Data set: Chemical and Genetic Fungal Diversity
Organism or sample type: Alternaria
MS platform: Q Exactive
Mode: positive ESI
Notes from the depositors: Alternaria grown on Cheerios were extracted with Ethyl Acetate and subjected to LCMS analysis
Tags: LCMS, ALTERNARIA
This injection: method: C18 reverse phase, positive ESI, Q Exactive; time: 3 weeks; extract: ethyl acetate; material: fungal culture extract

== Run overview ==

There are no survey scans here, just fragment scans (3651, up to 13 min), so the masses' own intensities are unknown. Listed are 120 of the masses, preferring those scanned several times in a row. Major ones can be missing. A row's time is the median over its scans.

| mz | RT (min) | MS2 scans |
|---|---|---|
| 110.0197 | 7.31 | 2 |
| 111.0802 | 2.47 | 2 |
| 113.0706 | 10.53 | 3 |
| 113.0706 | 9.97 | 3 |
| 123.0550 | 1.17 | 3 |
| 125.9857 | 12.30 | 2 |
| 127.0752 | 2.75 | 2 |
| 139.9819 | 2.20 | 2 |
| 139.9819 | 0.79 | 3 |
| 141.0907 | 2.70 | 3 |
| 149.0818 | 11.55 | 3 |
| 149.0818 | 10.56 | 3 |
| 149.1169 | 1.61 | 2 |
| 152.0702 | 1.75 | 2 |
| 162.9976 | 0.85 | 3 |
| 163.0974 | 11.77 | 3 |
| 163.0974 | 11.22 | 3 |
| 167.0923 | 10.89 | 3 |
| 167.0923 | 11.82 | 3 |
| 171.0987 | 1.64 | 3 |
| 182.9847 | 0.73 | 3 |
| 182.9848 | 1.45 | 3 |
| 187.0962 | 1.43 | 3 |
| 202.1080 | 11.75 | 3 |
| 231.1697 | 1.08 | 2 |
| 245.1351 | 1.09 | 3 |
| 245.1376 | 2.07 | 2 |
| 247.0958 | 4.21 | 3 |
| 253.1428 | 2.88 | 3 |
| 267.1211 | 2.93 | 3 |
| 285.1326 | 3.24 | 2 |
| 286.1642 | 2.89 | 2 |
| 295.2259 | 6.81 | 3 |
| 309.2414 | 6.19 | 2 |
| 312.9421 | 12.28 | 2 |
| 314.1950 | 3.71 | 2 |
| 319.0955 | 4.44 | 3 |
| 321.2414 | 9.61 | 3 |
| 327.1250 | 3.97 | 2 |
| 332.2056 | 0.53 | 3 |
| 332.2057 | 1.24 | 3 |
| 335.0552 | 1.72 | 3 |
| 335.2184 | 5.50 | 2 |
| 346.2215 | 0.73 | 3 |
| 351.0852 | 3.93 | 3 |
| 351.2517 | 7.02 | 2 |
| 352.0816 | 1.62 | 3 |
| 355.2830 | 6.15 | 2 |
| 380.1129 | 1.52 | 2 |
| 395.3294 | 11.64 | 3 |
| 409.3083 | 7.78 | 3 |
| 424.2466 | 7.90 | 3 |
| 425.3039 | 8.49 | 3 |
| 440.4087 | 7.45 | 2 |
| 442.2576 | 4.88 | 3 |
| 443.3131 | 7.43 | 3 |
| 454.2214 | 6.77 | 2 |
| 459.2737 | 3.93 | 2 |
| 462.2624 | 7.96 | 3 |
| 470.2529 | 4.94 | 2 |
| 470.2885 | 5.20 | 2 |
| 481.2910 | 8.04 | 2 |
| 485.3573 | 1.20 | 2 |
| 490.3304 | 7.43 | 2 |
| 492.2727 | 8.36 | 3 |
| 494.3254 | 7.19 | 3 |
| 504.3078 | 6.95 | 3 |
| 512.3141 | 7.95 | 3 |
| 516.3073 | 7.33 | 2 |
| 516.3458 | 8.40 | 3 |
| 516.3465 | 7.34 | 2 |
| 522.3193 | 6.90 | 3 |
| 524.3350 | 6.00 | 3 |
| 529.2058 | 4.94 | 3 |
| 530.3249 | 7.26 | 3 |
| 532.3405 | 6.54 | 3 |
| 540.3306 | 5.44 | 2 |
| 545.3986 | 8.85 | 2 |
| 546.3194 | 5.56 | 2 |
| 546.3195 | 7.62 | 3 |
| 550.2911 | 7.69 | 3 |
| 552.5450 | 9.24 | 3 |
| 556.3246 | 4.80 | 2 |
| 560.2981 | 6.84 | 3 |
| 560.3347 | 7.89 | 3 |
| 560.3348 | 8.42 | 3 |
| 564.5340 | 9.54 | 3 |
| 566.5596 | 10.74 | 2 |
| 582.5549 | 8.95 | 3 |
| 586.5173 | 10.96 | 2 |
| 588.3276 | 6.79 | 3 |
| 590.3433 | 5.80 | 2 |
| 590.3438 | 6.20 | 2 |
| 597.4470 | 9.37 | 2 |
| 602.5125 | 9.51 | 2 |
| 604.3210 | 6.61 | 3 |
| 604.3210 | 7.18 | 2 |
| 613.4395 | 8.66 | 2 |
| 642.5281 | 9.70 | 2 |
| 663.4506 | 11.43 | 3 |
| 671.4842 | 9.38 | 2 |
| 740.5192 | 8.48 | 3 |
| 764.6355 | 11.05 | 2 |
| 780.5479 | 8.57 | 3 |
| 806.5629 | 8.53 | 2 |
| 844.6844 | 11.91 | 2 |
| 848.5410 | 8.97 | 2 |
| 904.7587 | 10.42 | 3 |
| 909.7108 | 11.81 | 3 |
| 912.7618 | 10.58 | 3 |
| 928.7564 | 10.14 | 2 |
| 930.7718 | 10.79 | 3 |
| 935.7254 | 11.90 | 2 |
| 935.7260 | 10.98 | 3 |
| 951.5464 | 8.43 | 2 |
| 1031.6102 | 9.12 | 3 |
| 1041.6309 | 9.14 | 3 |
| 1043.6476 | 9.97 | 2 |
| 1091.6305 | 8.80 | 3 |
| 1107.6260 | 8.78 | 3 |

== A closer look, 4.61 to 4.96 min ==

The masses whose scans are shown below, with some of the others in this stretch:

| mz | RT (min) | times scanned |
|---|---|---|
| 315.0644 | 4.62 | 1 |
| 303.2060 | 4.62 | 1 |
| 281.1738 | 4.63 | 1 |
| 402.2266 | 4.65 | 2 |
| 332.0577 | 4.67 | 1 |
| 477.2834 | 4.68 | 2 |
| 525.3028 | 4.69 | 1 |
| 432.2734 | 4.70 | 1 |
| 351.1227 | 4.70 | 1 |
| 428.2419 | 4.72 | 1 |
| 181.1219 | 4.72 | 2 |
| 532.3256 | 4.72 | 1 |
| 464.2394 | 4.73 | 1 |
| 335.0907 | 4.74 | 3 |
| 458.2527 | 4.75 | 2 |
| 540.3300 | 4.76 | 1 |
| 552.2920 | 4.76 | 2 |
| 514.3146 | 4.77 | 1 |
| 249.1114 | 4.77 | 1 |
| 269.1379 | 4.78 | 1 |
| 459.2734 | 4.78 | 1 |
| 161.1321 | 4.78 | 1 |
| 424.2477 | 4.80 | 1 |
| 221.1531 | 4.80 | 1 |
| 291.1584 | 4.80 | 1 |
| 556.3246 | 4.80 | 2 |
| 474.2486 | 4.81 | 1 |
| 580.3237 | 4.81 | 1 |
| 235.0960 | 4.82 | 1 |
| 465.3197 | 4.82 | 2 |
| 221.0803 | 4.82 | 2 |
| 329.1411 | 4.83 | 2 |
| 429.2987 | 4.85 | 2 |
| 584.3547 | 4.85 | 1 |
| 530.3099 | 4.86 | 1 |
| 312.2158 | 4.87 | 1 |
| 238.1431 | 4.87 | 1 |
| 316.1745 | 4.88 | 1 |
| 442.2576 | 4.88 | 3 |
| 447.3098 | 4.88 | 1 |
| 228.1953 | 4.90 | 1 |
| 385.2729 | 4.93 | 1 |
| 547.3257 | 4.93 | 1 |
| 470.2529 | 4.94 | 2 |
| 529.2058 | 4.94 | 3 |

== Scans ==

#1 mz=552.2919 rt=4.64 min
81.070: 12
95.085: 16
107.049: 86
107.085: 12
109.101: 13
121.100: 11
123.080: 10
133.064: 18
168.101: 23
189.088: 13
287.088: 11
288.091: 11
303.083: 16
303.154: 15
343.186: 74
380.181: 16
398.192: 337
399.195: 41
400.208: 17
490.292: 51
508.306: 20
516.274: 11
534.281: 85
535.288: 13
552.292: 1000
Best ion formula, uncertain: C30H43NNaO7+.
Peaks: m/z 95.085 C7H11+ | m/z 107.049 C7H7O+ | m/z 133.064 C9H9O+ | m/z 168.101 C9H14NO2+ | m/z 303.083 C14H16NaO6+ | m/z 343.186 C19H28NaO4+ | m/z 380.181 C21H27NNaO4+ | m/z 398.192 C21H29NNaO5+ | m/z 400.208 C21H31NNaO5+ | m/z 490.292 C29H41NNaO4+ (loss of CH2O3) | m/z 534.281 C30H41NNaO6+ (loss of H2O) | m/z 552.292 C30H43NNaO7+ (precursor)

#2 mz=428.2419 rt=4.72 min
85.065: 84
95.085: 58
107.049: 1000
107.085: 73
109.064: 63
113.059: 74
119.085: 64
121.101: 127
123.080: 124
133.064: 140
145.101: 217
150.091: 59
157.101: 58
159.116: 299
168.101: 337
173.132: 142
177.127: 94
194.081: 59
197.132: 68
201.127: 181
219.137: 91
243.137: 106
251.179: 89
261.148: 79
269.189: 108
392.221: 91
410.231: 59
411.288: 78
The ion is C25H34NO5+.
Peaks: m/z 85.065 C5H9O+ | m/z 95.085 C7H11+ | m/z 107.049 C7H7O+ | m/z 107.085 C8H11+ | m/z 109.064 C7H9O+ | m/z 113.059 C6H9O2+ | m/z 119.085 C9H11+ | m/z 123.080 C8H11O+ | m/z 133.064 C9H9O+ | m/z 145.101 C11H13+ | m/z 150.091 C9H12NO+ | m/z 157.101 C12H13+ | m/z 159.116 C12H15+ | m/z 168.101 C9H14NO2+ | m/z 173.132 C13H17+ | m/z 177.127 C12H17O+ | m/z 194.081 C10H12NO3+ | m/z 197.132 C15H17+ | m/z 201.127 C14H17O+ | m/z 219.137 C14H19O2+ | m/z 243.137 C16H19O2+ | m/z 251.179 C19H23+ | m/z 261.148 C16H21O3+ | m/z 269.189 C19H25O+ | m/z 392.221 C25H30NO3+ (loss of 2 H2O) | m/z 410.231 C25H32NO4+ (loss of H2O)

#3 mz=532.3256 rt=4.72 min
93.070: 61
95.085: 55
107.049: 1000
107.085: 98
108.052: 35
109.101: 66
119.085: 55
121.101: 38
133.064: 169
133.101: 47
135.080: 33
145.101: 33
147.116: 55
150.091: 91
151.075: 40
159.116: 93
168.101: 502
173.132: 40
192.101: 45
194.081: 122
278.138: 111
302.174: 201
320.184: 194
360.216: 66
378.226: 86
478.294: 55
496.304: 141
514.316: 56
Likely formula C30H45NO7 ([M+H]+, ion C30H46NO7+).
Peaks: m/z 93.070 C7H9+ | m/z 95.085 C7H11+ | m/z 107.049 C7H7O+ | m/z 107.085 C8H11+ | m/z 109.101 C8H13+ | m/z 119.085 C9H11+ | m/z 133.064 C9H9O+ | m/z 150.091 C9H12NO+ | m/z 159.116 C12H15+ | m/z 168.101 C9H14NO2+ | m/z 173.132 C13H17+ | m/z 192.101 C11H14NO2+ | m/z 194.081 C10H12NO3+ | m/z 278.138 C15H20NO4+ | m/z 302.174 C18H24NO3+ | m/z 320.184 C18H26NO4+ | m/z 360.216 C21H30NO4+ | m/z 378.226 C21H32NO5+ | m/z 478.294 C30H40NO4+ (loss of 3 H2O) | m/z 496.304 C30H42NO5+ (loss of 2 H2O) | m/z 514.316 C30H44NO6+ (loss of H2O)

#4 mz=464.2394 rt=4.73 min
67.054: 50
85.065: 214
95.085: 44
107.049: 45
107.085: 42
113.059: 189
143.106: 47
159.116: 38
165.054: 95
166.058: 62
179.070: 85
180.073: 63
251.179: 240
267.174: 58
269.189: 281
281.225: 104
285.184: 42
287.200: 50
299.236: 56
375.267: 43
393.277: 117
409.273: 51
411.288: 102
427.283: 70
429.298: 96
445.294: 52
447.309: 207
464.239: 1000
The ion is C26H35NNaO5+. Another ion of the same compound would help confirm this.
Peaks: m/z 67.054 C5H7+ | m/z 85.065 C5H9O+ | m/z 95.085 C7H11+ | m/z 107.049 C7H7O+ | m/z 107.085 C8H11+ | m/z 113.059 C6H9O2+ | m/z 143.106 C8H15O2+ | m/z 159.116 C12H15+ | m/z 165.054 C9H9O3+ | m/z 179.070 C10H11O3+ | m/z 251.179 C19H23+ | m/z 267.174 C19H23O+ | m/z 269.189 C19H25O+ | m/z 281.225 C21H29+ | m/z 285.184 C19H25O2+ | m/z 287.200 C19H27O2+ | m/z 299.236 C21H31O+ | m/z 464.239 C26H35NNaO5+ (precursor)

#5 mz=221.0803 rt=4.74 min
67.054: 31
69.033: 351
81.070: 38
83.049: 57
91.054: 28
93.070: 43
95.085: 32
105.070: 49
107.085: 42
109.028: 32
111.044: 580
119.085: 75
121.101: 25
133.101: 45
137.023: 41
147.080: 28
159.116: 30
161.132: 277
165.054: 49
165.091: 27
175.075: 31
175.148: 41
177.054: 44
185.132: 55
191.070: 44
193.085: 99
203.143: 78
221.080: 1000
The ion is C12H13O4+.
Peaks: m/z 67.054 C5H7+ | m/z 69.033 C4H5O+ | m/z 81.070 C6H9+ | m/z 83.049 C5H7O+ | m/z 91.054 C7H7+ | m/z 93.070 C7H9+ | m/z 105.070 C8H9+ | m/z 107.085 C8H11+ | m/z 109.028 C6H5O2+ | m/z 111.044 C6H7O2+ | m/z 119.085 C9H11+ | m/z 137.023 C7H5O3+ (loss of C5H8O) | m/z 147.080 C10H11O+ (loss of C2H2O3) | m/z 165.054 C9H9O3+ (loss of C3H4O) | m/z 165.091 C10H13O2+ (loss of C2O2) | m/z 175.075 C11H11O2+ (loss of CH2O2) | m/z 177.054 C10H9O3+ (loss of C2H4O) | m/z 191.070 C11H11O3+ (loss of CH2O) | m/z 193.085 C11H13O3+ (loss of CO) | m/z 221.080 C12H13O4+ (precursor)

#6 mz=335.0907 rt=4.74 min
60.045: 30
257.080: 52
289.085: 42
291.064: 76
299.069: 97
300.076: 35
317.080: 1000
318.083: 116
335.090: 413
The ion is C20H15O5+.
Peaks: m/z 289.085 C19H13O3+ (loss of CH2O2) | m/z 291.064 C18H11O4+ (loss of C2H4O) | m/z 299.069 C20H11O3+ (loss of 2 H2O) | m/z 317.080 C20H13O4+ (loss of H2O) | m/z 335.090 C20H15O5+ (precursor)

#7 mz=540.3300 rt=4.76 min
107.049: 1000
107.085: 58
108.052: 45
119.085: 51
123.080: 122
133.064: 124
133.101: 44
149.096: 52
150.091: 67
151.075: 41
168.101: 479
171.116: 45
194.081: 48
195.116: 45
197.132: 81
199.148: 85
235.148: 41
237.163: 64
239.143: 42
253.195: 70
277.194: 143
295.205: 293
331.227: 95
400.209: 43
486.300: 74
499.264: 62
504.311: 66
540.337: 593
Formula candidates: C32H46NO6+, score 0.85. Under C32H46NO6+: assigned ions: 504.311 C32H42NO4+, 486.300 C32H40NO3+, 331.227 C21H31O3+, 295.205 C21H27O+, 277.194 C21H25+, 253.195 C19H25+, 239.143 C17H19O+, 237.163 C18H21+, 235.148 C18H19+, 199.148 C15H19+, 197.132 C15H17+, 195.116 C15H15+, 194.081 C10H12NO3+, 171.116 C13H15+, 168.101 C9H14NO2+, 151.075 C9H11O2+, 150.091 C9H12NO+, 149.096 C10H13O+, 133.064 C9H9O+, 123.080 C8H11O+, 119.085 C9H11+, 107.085 C8H11+, 107.049 C7H7O+.

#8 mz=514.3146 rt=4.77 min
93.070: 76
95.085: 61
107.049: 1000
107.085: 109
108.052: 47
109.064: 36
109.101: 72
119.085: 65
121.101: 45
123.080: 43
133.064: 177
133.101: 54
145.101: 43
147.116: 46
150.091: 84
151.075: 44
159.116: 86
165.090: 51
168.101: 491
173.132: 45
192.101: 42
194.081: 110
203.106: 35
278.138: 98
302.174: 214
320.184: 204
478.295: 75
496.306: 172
Elutes with scan 3, and the two masses fit one molecule, C30H45NO7, as [M+H]+ there and [M+H-H2O]+ here. That would make the ion C30H44NO6+.
Peaks: m/z 93.070 C7H9+ | m/z 95.085 C7H11+ | m/z 107.049 C7H7O+ | m/z 107.085 C8H11+ | m/z 109.101 C8H13+ | m/z 119.085 C9H11+ | m/z 123.080 C8H11O+ | m/z 133.064 C9H9O+ | m/z 145.101 C11H13+ | m/z 150.091 C9H12NO+ | m/z 151.075 C9H11O2+ | m/z 159.116 C12H15+ | m/z 165.090 C10H13O2+ | m/z 168.101 C9H14NO2+ | m/z 173.132 C13H17+ | m/z 192.101 C11H14NO2+ | m/z 194.081 C10H12NO3+ | m/z 278.138 C15H20NO4+ | m/z 302.174 C18H24NO3+ | m/z 320.184 C18H26NO4+ | m/z 478.295 C30H40NO4+ (loss of 2 H2O) | m/z 496.306 C30H42NO5+ (loss of H2O)

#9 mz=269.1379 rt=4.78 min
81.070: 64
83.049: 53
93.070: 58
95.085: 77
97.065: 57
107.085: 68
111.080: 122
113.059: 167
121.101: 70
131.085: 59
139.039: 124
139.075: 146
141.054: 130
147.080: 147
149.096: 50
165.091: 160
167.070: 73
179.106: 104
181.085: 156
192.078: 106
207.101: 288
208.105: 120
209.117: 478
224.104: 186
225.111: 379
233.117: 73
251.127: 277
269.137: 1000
The ion is C14H21O5+.
Peaks: m/z 81.070 C6H9+ | m/z 83.049 C5H7O+ | m/z 93.070 C7H9+ | m/z 95.085 C7H11+ | m/z 97.065 C6H9O+ | m/z 107.085 C8H11+ | m/z 111.080 C7H11O+ | m/z 113.059 C6H9O2+ | m/z 131.085 C10H11+ | m/z 139.039 C7H7O3+ | m/z 139.075 C8H11O2+ | m/z 141.054 C7H9O3+ | m/z 147.080 C10H11O+ | m/z 149.096 C10H13O+ | m/z 165.091 C10H13O2+ | m/z 167.070 C9H11O3+ | m/z 179.106 C11H15O2+ (loss of C3H6O3) | m/z 181.085 C10H13O3+ (loss of C4H8O2) | m/z 192.078 C11H12O3+• | m/z 207.101 C12H15O3+ (loss of C2H6O2) | m/z 209.117 C12H17O3+ (loss of C2H4O2) | m/z 224.104 C12H16O4+• | m/z 225.111 C12H17O4+ (loss of C2H4O) | m/z 233.117 C14H17O3+ (loss of 2 H2O) | m/z 251.127 C14H19O4+ (loss of H2O) | m/z 269.137 C14H21O5+ (precursor)

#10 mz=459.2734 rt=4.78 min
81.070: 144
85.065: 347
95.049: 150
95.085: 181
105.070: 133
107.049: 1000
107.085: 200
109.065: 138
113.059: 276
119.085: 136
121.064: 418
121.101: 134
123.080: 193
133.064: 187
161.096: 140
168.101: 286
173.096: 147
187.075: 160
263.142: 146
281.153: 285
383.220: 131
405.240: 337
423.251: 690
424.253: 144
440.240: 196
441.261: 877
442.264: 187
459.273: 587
Best ion formula, uncertain: C27H39O6+.
Peaks: m/z 81.070 C6H9+ | m/z 85.065 C5H9O+ | m/z 95.049 C6H7O+ | m/z 95.085 C7H11+ | m/z 105.070 C8H9+ | m/z 107.049 C7H7O+ | m/z 107.085 C8H11+ | m/z 109.065 C7H9O+ | m/z 113.059 C6H9O2+ | m/z 119.085 C9H11+ | m/z 121.064 C8H9O+ | m/z 123.080 C8H11O+ | m/z 133.064 C9H9O+ | m/z 161.096 C11H13O+ | m/z 173.096 C12H13O+ | m/z 187.075 C12H11O2+ | m/z 281.153 C19H21O2+ | m/z 383.220 C24H31O4+ (loss of C3H8O2) | m/z 405.240 C27H33O3+ (loss of 3 H2O) | m/z 423.251 C27H35O4+ (loss of 2 H2O) | m/z 441.261 C27H37O5+ (loss of H2O) | m/z 459.273 C27H39O6+ (precursor)

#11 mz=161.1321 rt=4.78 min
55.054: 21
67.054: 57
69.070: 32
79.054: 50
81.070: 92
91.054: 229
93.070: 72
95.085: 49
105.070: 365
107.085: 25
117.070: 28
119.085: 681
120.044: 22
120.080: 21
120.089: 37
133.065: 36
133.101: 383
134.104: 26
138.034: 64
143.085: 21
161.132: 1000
The ion is C12H17+.
Peaks: m/z 67.054 C5H7+ (loss of C7H10) | m/z 69.070 C5H9+ (loss of C7H8) | m/z 79.054 C6H7+ (loss of C6H10) | m/z 81.070 C6H9+ (loss of C6H8) | m/z 91.054 C7H7+ (loss of C5H10) | m/z 93.070 C7H9+ (loss of C5H8) | m/z 95.085 C7H11+ (loss of C5H6) | m/z 105.070 C8H9+ (loss of C4H8) | m/z 117.070 C9H9+ (loss of C3H8) | m/z 119.085 C9H11+ (loss of C3H6) | m/z 161.132 C12H17+ (precursor)

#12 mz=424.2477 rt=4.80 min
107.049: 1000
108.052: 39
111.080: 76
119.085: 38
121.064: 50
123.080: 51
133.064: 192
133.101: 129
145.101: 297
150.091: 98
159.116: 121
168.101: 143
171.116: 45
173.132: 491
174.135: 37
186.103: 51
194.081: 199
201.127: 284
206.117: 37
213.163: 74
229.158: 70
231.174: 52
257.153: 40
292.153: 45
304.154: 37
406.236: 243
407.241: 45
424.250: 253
The ion is C26H34NO4+.
Peaks: m/z 107.049 C7H7O+ | m/z 111.080 C7H11O+ | m/z 121.064 C8H9O+ | m/z 123.080 C8H11O+ | m/z 133.064 C9H9O+ | m/z 145.101 C11H13+ | m/z 150.091 C9H12NO+ | m/z 159.116 C12H15+ | m/z 168.101 C9H14NO2+ | m/z 171.116 C13H15+ | m/z 173.132 C13H17+ | m/z 194.081 C10H12NO3+ | m/z 201.127 C14H17O+ | m/z 213.163 C16H21+ | m/z 229.158 C16H21O+ | m/z 231.174 C16H23O+ | m/z 292.153 C16H22NO4+ | m/z 406.236 C26H32NO3+ (loss of H2O) | m/z 424.250 C26H34NO4+ (precursor)

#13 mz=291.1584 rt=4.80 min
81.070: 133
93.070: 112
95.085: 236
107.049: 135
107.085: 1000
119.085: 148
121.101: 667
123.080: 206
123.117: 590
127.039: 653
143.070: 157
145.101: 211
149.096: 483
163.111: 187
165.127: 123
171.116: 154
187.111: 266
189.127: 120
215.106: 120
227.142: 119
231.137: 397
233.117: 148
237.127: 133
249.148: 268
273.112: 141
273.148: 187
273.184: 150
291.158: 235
The ion is C17H23O4+.
Peaks: m/z 81.070 C6H9+ | m/z 93.070 C7H9+ | m/z 95.085 C7H11+ | m/z 107.049 C7H7O+ | m/z 107.085 C8H11+ | m/z 119.085 C9H11+ | m/z 123.080 C8H11O+ | m/z 123.117 C9H15+ | m/z 127.039 C6H7O3+ | m/z 143.070 C7H11O3+ | m/z 145.101 C11H13+ | m/z 149.096 C10H13O+ | m/z 163.111 C11H15O+ | m/z 165.127 C11H17O+ | m/z 171.116 C13H15+ | m/z 187.111 C13H15O+ | m/z 189.127 C13H17O+ | m/z 215.106 C14H15O2+ (loss of C3H8O2) | m/z 227.142 C16H19O+ (loss of CH2O2 + H2O) | m/z 231.137 C15H19O2+ (loss of C2H4O2) | m/z 233.117 C14H17O3+ (loss of C3H6O) | m/z 237.127 C17H17O+ (loss of 3 H2O) | m/z 249.148 C15H21O3+ (loss of C2H2O) | m/z 273.148 C17H21O3+ (loss of H2O) | m/z 291.158 C17H23O4+ (precursor)

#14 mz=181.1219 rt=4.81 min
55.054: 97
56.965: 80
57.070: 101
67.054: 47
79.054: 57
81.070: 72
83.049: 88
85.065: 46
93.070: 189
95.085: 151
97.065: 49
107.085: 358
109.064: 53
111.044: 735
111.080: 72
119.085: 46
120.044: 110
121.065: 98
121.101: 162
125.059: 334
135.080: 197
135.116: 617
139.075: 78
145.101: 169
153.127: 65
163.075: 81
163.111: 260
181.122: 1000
Likely formula C11H16O2 ([M+H]+, ion C11H17O2+).
Peaks: m/z 55.054 C4H7+ | m/z 57.070 C4H9+ | m/z 67.054 C5H7+ | m/z 79.054 C6H7+ | m/z 81.070 C6H9+ | m/z 83.049 C5H7O+ (loss of C6H10O) | m/z 85.065 C5H9O+ (loss of C6H8O) | m/z 93.070 C7H9+ (loss of C4H8O2) | m/z 95.085 C7H11+ (loss of C4H6O2) | m/z 97.065 C6H9O+ (loss of C5H8O) | m/z 107.085 C8H11+ (loss of C3H6O2) | m/z 109.064 C7H9O+ (loss of C4H8O) | m/z 111.044 C6H7O2+ (loss of C5H10) | m/z 111.080 C7H11O+ (loss of C4H6O) | m/z 119.085 C9H11+ (loss of C2H6O2) | m/z 121.065 C8H9O+ (loss of C3H8O) | m/z 125.059 C7H9O2+ (loss of C4H8) | m/z 135.080 C9H11O+ (loss of C2H6O) | m/z 135.116 C10H15+ (loss of CH2O2) | m/z 139.075 C8H11O2+ (loss of C3H6) | m/z 145.101 C11H13+ (loss of 2 H2O) | m/z 153.127 C10H17O+ (loss of CO) | m/z 163.111 C11H15O+ (loss of H2O) | m/z 181.122 C11H17O2+ (precursor)

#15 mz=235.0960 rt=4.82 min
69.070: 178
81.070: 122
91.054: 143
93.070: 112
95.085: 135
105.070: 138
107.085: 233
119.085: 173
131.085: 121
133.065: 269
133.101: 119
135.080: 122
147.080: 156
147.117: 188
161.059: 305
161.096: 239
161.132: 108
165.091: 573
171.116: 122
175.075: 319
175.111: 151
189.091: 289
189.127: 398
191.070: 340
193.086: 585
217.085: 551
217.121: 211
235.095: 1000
The ion is C13H15O4+.
Peaks: m/z 69.070 C5H9+ | m/z 81.070 C6H9+ | m/z 91.054 C7H7+ | m/z 93.070 C7H9+ | m/z 95.085 C7H11+ | m/z 105.070 C8H9+ | m/z 107.085 C8H11+ | m/z 119.085 C9H11+ | m/z 131.085 C10H11+ | m/z 133.065 C9H9O+ | m/z 135.080 C9H11O+ | m/z 147.080 C10H11O+ (loss of C3H4O3) | m/z 161.059 C10H9O2+ (loss of C3H6O2) | m/z 161.096 C11H13O+ (loss of C2H2O3) | m/z 165.091 C10H13O2+ (loss of C3H2O2) | m/z 175.075 C11H11O2+ (loss of C2H4O2) | m/z 189.091 C12H13O2+ (loss of CH2O2) | m/z 191.070 C11H11O3+ (loss of C2H4O) | m/z 193.086 C11H13O3+ (loss of C2H2O) | m/z 217.085 C13H13O3+ (loss of H2O) | m/z 235.095 C13H15O4+ (precursor)

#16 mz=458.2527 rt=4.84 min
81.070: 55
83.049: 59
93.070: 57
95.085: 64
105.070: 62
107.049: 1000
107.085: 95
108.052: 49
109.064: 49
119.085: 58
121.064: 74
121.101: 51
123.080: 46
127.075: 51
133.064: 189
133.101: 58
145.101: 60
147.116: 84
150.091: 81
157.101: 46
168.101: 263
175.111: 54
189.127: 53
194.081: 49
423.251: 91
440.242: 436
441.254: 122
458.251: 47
Best ion formula, uncertain: C26H36NO6+.
Peaks: m/z 81.070 C6H9+ | m/z 83.049 C5H7O+ | m/z 93.070 C7H9+ | m/z 95.085 C7H11+ | m/z 105.070 C8H9+ | m/z 107.049 C7H7O+ | m/z 107.085 C8H11+ | m/z 109.064 C7H9O+ | m/z 119.085 C9H11+ | m/z 121.064 C8H9O+ | m/z 123.080 C8H11O+ | m/z 127.075 C7H11O2+ | m/z 133.064 C9H9O+ | m/z 145.101 C11H13+ | m/z 150.091 C9H12NO+ | m/z 157.101 C12H13+ | m/z 168.101 C9H14NO2+ | m/z 175.111 C12H15O+ | m/z 189.127 C13H17O+ | m/z 194.081 C10H12NO3+ | m/z 440.242 C26H34NO5+ (loss of H2O) | m/z 458.251 C26H36NO6+ (precursor)

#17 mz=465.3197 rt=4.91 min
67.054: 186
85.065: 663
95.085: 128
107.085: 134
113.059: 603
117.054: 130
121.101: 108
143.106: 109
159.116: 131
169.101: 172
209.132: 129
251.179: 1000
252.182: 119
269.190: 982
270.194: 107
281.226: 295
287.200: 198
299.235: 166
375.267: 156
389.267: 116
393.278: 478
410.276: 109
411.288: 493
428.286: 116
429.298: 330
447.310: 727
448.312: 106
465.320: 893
The ion is C27H45O6+.
Peaks: m/z 67.054 C5H7+ | m/z 85.065 C5H9O+ | m/z 95.085 C7H11+ | m/z 107.085 C8H11+ | m/z 113.059 C6H9O2+ | m/z 117.054 C5H9O3+ | m/z 143.106 C8H15O2+ | m/z 159.116 C12H15+ | m/z 169.101 C13H13+ | m/z 209.132 C16H17+ | m/z 251.179 C19H23+ | m/z 287.200 C19H27O2+ | m/z 299.235 C21H31O+ | m/z 375.267 C27H35O+ | m/z 389.267 C24H37O4+ (loss of C3H8O2) | m/z 393.278 C27H37O2+ | m/z 411.288 C27H39O3+ (loss of 3 H2O) | m/z 429.298 C27H41O4+ (loss of 2 H2O) | m/z 447.310 C27H43O5+ (loss of H2O) | m/z 465.320 C27H45O6+ (precursor)

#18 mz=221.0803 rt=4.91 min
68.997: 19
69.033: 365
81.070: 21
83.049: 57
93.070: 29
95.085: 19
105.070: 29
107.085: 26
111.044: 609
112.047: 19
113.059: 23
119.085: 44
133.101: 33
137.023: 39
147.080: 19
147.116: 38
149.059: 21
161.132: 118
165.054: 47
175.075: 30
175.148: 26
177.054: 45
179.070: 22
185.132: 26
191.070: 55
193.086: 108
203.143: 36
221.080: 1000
The ion is C12H13O4+.
Peaks: m/z 69.033 C4H5O+ | m/z 83.049 C5H7O+ | m/z 93.070 C7H9+ | m/z 105.070 C8H9+ | m/z 107.085 C8H11+ | m/z 111.044 C6H7O2+ | m/z 119.085 C9H11+ | m/z 137.023 C7H5O3+ (loss of C5H8O) | m/z 165.054 C9H9O3+ (loss of C3H4O) | m/z 175.075 C11H11O2+ (loss of CH2O2) | m/z 177.054 C10H9O3+ (loss of C2H4O) | m/z 191.070 C11H11O3+ (loss of CH2O) | m/z 193.086 C11H13O3+ (loss of CO) | m/z 221.080 C12H13O4+ (precursor)

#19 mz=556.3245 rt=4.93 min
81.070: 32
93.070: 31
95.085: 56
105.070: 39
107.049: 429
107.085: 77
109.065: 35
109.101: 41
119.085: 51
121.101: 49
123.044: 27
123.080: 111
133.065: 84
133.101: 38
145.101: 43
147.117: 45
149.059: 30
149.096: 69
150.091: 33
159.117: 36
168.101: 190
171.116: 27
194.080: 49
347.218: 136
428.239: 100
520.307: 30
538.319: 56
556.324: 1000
Best ion formula, uncertain: C32H46NO7+.
Peaks: m/z 81.070 C6H9+ | m/z 93.070 C7H9+ | m/z 95.085 C7H11+ | m/z 105.070 C8H9+ | m/z 107.049 C7H7O+ | m/z 107.085 C8H11+ | m/z 109.065 C7H9O+ | m/z 109.101 C8H13+ | m/z 119.085 C9H11+ | m/z 123.044 C7H7O2+ | m/z 123.080 C8H11O+ | m/z 133.065 C9H9O+ | m/z 145.101 C11H13+ | m/z 149.059 C9H9O2+ | m/z 149.096 C10H13O+ | m/z 150.091 C9H12NO+ | m/z 159.117 C12H15+ | m/z 168.101 C9H14NO2+ | m/z 171.116 C13H15+ | m/z 194.080 C10H12NO3+ | m/z 556.324 C32H46NO7+ (precursor)

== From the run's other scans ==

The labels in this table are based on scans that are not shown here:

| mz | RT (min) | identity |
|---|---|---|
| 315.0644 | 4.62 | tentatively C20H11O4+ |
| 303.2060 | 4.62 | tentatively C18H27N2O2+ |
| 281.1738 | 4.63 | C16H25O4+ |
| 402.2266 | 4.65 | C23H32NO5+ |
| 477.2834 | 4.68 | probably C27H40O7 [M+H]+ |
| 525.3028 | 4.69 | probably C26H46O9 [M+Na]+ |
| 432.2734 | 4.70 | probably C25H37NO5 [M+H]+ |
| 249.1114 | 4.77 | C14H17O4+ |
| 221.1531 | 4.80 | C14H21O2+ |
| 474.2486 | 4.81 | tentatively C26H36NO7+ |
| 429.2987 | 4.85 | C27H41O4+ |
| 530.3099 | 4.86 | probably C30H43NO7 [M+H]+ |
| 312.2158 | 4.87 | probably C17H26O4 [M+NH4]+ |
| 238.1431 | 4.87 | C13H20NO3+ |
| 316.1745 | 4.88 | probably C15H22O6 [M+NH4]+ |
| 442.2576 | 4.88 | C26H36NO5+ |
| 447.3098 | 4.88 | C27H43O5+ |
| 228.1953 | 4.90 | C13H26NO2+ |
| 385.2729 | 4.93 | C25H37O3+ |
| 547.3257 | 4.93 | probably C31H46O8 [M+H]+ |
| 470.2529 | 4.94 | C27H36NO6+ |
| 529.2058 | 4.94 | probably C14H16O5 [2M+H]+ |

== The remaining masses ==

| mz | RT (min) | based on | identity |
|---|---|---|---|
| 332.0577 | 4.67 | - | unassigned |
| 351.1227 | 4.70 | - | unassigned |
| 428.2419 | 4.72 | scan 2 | C25H34NO5+ |
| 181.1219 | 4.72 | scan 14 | probably C11H16O2 [M+H]+ |
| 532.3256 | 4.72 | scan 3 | probably C30H45NO7 [M+H]+ |
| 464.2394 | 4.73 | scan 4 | probably C26H35NNaO5+ |
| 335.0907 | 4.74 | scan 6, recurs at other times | C20H15O5+ (perhaps background, or a peak's tail) |
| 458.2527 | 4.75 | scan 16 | tentatively C26H36NO6+ |
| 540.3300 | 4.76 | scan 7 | unassigned |
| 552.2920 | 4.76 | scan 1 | tentatively C30H43NNaO7+ |
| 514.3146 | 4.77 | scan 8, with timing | probably [M+H-H2O]+ of the molecule that gives 532.3256 (C30H45NO7) |
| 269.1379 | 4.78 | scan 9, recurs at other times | C14H21O5+ (perhaps background, or a peak's tail) |
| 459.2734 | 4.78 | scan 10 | tentatively C27H39O6+ |
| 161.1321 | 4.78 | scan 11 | C12H17+ |
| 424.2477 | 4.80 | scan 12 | C26H34NO4+ |
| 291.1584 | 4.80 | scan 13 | C17H23O4+ |
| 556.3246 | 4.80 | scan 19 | tentatively C32H46NO7+ |
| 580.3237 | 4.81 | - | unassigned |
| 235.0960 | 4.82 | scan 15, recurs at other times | C13H15O4+ (perhaps background, or a peak's tail) |
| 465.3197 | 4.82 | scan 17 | C27H45O6+ |
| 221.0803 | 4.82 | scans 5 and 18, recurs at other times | C12H13O4+ (perhaps background, or a peak's tail) |
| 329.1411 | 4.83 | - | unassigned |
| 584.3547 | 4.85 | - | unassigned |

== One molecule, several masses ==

- At 4.72 min, 2 masses probably come from one molecule, C30H45NO7: 532.3256 [M+H]+ and 514.3146 [M+H-H2O]+.